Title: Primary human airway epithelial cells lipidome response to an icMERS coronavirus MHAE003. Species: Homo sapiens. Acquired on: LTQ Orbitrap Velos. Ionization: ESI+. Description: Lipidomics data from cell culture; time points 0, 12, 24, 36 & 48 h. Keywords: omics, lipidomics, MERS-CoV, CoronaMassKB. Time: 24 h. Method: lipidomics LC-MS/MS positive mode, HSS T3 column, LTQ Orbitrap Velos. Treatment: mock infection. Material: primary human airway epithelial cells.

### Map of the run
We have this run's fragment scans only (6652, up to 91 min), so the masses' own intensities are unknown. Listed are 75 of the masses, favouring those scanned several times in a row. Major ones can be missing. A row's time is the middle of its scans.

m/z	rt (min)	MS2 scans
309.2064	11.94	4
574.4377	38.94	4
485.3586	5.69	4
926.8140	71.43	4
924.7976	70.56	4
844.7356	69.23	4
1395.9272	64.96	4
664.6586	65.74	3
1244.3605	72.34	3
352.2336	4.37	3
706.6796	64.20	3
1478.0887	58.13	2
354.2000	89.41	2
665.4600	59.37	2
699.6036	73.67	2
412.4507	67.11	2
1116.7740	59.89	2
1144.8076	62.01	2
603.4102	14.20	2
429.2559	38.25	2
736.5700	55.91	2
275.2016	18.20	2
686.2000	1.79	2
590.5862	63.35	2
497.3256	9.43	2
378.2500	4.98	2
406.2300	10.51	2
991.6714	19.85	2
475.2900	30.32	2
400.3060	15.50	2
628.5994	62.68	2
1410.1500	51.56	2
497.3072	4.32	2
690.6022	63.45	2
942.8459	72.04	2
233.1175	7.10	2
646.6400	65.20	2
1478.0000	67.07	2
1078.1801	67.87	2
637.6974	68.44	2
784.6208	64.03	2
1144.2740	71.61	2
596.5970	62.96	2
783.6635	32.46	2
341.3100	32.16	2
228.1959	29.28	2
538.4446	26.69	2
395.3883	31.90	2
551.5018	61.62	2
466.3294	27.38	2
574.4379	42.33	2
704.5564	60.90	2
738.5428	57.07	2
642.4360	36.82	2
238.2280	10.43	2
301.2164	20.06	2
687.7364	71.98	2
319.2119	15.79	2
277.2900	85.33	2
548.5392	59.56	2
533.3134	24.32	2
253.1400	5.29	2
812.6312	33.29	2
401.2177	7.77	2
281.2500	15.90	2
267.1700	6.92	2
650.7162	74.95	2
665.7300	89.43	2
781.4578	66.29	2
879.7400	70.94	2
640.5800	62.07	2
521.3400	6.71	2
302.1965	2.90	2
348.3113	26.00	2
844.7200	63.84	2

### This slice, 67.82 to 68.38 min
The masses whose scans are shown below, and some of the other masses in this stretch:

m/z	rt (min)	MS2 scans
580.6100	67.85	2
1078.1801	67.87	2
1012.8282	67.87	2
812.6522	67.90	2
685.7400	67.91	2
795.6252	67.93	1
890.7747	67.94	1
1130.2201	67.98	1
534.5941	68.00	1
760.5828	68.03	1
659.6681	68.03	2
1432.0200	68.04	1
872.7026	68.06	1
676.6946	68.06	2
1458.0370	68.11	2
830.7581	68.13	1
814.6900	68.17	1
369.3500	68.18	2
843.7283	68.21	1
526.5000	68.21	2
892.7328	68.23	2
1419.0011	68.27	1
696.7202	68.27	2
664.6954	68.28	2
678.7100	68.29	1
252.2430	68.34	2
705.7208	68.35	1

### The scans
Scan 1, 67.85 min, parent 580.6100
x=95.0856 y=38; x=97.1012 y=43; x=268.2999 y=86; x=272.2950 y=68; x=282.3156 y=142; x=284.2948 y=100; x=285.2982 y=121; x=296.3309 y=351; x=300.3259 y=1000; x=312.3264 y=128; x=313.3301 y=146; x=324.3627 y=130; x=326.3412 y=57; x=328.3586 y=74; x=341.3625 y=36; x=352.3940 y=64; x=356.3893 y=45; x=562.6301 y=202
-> Reads as inorganic or metal-containing ion. A better scan would help confirm this.

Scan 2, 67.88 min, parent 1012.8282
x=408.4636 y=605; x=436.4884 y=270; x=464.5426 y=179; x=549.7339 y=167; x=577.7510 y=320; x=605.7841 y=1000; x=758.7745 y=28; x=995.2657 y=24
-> Tentative composition C66H110NO6+.

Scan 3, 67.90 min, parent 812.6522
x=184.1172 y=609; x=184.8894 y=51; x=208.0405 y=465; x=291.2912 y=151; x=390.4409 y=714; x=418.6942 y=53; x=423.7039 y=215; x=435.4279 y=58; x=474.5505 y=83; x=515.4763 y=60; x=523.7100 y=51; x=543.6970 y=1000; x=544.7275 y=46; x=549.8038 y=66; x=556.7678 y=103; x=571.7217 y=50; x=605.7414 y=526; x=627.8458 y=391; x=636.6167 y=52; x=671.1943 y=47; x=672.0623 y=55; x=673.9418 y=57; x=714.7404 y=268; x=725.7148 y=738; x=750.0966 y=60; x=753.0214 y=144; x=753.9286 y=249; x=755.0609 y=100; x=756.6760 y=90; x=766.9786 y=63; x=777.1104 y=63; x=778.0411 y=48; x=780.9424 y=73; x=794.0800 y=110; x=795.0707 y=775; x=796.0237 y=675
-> Tentative composition C47H91NO7P+. A better scan would help confirm this. Some main peaks are unassigned, so the spectrum may be mixed.

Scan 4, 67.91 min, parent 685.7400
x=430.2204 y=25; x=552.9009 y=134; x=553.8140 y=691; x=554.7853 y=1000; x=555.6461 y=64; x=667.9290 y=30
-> Reads as inorganic or metal-containing ion. A better scan would help confirm this.

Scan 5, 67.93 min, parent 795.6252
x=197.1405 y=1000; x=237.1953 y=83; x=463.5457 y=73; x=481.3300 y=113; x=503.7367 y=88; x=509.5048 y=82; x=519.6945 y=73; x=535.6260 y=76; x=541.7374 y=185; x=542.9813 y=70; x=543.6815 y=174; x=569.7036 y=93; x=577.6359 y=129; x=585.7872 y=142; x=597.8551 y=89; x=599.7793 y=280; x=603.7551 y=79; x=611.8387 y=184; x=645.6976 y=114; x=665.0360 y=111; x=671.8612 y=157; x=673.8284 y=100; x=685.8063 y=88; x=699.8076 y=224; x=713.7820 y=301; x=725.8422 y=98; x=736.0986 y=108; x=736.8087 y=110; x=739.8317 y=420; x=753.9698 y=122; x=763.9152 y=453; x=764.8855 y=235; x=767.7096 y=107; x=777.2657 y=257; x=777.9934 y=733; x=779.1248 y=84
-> Tentative composition C47H88O7P+. Another ion of the same compound would help confirm this. Some main peaks are unassigned, so the spectrum may be mixed.

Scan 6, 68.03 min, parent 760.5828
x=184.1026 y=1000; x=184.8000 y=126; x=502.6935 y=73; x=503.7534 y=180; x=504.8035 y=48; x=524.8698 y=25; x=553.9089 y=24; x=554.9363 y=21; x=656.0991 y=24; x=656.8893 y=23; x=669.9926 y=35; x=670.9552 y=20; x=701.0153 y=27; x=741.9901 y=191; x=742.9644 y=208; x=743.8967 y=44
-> Tentative composition C42H83NO8P+. Likely class: Glycerophospholipids.

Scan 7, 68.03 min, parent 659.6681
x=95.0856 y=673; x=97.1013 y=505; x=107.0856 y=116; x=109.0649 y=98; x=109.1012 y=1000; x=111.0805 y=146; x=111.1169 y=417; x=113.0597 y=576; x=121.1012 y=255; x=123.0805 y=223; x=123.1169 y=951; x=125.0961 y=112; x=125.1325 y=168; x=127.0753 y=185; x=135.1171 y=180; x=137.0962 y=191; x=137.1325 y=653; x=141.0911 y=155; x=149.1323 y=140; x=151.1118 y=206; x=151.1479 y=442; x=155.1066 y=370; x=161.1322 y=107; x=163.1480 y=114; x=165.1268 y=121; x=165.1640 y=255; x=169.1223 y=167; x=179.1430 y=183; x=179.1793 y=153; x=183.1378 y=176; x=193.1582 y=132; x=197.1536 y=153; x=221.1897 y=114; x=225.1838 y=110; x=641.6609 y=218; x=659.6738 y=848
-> Level 4: C45H87O2+.
Annotated peaks: 95.0856 C7H11+; 97.1013 C7H13+; 107.0856 C8H11+; 109.0649 C7H9O+; 109.1012 C8H13+; 111.0805 C7H11O+; 111.1169 C8H15+; 113.0597 C6H9O2+; 121.1012 C9H13+; 123.0805 C8H11O+; 123.1169 C9H15+; 125.0961 C8H13O+; 125.1325 C9H17+; 127.0753 C7H11O2+; 135.1171 C10H15+; 137.0962 C9H13O+; 137.1325 C10H17+; 141.0911 C8H13O2+; 149.1323 C11H17+; 151.1118 C10H15O+; 151.1479 C11H19+; 155.1066 C9H15O2+; 161.1322 C12H17+; 163.1480 C12H19+; 165.1268 C11H17O+; 165.1640 C12H21+; 169.1223 C10H17O2+; 179.1430 C12H19O+; 179.1793 C13H23+; 183.1378 C11H19O2+; 193.1582 C13H21O+; 197.1536 C12H21O2+; 221.1897 C15H25O+; 225.1838 C14H25O2+; 641.6609 C45H85O+ loss of H2O; 659.6738 precursor

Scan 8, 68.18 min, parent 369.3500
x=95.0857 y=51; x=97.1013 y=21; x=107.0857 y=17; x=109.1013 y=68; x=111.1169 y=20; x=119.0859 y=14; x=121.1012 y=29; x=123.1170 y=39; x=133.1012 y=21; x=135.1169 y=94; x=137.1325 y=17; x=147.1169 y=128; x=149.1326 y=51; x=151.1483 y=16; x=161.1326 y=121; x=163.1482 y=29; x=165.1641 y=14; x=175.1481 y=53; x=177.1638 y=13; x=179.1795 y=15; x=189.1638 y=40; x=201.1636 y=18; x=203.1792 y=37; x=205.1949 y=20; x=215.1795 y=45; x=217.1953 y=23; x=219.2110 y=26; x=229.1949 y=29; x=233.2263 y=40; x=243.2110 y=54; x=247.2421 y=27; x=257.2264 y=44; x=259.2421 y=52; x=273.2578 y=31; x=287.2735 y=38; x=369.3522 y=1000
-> Composition C27H45+; not identified further.
Annotated peaks: 95.0857 C7H11+; 97.1013 C7H13+; 107.0857 C8H11+; 109.1013 C8H13+; 111.1169 C8H15+; 119.0859 C9H11+; 121.1012 C9H13+; 123.1170 C9H15+; 133.1012 C10H13+; 135.1169 C10H15+; 137.1325 C10H17+; 147.1169 C11H15+; 149.1326 C11H17+; 151.1483 C11H19+; 161.1326 C12H17+; 163.1482 C12H19+; 165.1641 C12H21+; 175.1481 C13H19+; 177.1638 C13H21+; 179.1795 C13H23+; 189.1638 C14H21+; 201.1636 C15H21+; 203.1792 C15H23+; 205.1949 C15H25+; 215.1795 C16H23+; 217.1953 C16H25+; 219.2110 C16H27+; 229.1949 C17H25+; 233.2263 C17H29+; 243.2110 C18H27+; 247.2421 C18H31+; 257.2264 C19H29+; 259.2421 C19H31+; 273.2578 C20H33+ loss of C7H12; 287.2735 C21H35+ loss of C6H10; 369.3522 precursor

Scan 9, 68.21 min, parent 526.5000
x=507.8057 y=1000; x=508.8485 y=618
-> Reads as inorganic or metal-containing ion. A better scan would help confirm this.

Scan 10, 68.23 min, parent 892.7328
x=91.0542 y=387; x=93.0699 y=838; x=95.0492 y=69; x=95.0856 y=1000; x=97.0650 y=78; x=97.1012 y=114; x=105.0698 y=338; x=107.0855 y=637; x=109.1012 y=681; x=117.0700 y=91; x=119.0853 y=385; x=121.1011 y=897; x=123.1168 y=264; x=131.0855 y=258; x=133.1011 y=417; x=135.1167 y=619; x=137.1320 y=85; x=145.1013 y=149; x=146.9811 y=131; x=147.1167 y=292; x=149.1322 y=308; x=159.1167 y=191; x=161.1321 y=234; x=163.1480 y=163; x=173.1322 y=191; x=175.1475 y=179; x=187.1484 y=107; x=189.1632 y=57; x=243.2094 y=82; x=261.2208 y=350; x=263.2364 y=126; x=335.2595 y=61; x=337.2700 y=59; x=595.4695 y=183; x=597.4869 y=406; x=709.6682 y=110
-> Lipid: TG 54:8 (C57H94O6, [M+NH4]+).
Annotated peaks: 91.0542 C7H7+; 93.0699 C7H9+; 95.0492 C6H7O+; 95.0856 C7H11+; 97.0650 C6H9O+; 97.1012 C7H13+; 105.0698 C8H9+; 107.0855 C8H11+; 109.1012 C8H13+; 117.0700 C9H9+; 119.0853 C9H11+; 121.1011 C9H13+; 123.1168 C9H15+; 131.0855 C10H11+; 133.1011 C10H13+; 135.1167 C10H15+; 137.1320 C10H17+; 145.1013 C11H13+; 147.1167 C11H15+; 149.1322 C11H17+; 159.1167 C12H15+; 161.1321 C12H17+; 163.1480 C12H19+; 173.1322 C13H17+; 175.1475 C13H19+; 187.1484 C14H19+; 189.1632 C14H21+; 243.2094 C18H27+; 261.2208 C18H29O+; 263.2364 C18H31O+; 335.2595 C21H35O3+; 595.4695 C39H63O4+; 597.4869 C39H65O4+

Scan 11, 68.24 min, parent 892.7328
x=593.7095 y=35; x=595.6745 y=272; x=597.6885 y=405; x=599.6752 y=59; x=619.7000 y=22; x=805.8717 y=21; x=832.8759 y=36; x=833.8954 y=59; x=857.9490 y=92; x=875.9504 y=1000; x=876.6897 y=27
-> Composition C57H98NO6+; not identified further. A better scan would help confirm this. Some main peaks are unassigned, so the spectrum may be mixed.

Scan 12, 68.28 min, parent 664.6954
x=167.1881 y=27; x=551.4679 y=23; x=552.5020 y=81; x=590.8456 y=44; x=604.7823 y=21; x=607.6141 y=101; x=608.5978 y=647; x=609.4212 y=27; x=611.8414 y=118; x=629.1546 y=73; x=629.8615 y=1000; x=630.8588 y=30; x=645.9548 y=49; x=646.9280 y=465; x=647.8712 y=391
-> Tentative composition C44H90NO2+. A better scan would help confirm this. Some main peaks are unassigned, so the spectrum may be mixed.

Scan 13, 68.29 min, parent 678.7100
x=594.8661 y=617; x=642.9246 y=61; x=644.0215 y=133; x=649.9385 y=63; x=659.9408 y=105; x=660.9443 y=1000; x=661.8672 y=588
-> Reads as inorganic or metal-containing ion.

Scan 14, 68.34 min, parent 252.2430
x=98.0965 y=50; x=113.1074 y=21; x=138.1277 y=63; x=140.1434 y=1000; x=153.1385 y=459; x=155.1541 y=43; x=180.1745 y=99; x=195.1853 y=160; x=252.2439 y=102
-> Likely formula C15H29N3 ([M+H]+, ion C15H30N3+).
Annotated peaks: 98.0965 C6H12N+; 138.1277 C9H16N+; 140.1434 C9H18N+; 153.1385 C9H17N2+ loss of C6H13N; 155.1541 C9H19N2+ loss of C6H11N; 180.1745 C12H22N+ loss of C3H8N2; 195.1853 C12H23N2+ loss of C3H7N; 252.2439 precursor

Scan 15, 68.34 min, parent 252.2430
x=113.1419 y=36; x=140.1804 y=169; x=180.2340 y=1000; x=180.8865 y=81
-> Composition C15H30N3+; not identified further. A better scan would help confirm this. Some main peaks are unassigned, so the spectrum may be mixed.

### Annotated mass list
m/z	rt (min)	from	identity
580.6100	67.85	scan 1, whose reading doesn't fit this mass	no label
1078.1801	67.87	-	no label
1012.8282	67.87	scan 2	tentatively C66H110NO6+
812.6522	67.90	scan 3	tentatively C47H91NO7P+ (the spectrum may be mixed)
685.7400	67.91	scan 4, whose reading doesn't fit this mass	no label
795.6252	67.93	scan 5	tentatively C47H88O7P+ (the spectrum may be mixed)
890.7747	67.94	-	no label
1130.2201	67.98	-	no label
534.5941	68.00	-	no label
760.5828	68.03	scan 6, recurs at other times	tentatively C42H83NO8P+ (perhaps background, or a peak's tail)
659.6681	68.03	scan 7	C45H87O2+
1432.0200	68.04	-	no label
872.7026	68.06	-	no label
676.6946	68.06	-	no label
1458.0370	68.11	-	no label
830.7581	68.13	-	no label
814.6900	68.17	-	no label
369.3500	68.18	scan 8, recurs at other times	C27H45+ (perhaps background, or a peak's tail)
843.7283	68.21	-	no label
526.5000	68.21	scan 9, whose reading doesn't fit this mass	no label
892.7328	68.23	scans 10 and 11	TG 54:8, C57H94O6 [M+NH4]+
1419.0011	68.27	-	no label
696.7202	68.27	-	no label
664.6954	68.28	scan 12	tentatively C44H90NO2+ (the spectrum may be mixed)
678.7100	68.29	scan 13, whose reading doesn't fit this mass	no label
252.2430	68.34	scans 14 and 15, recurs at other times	probably C15H29N3 [M+H]+ (perhaps background, or a peak's tail)
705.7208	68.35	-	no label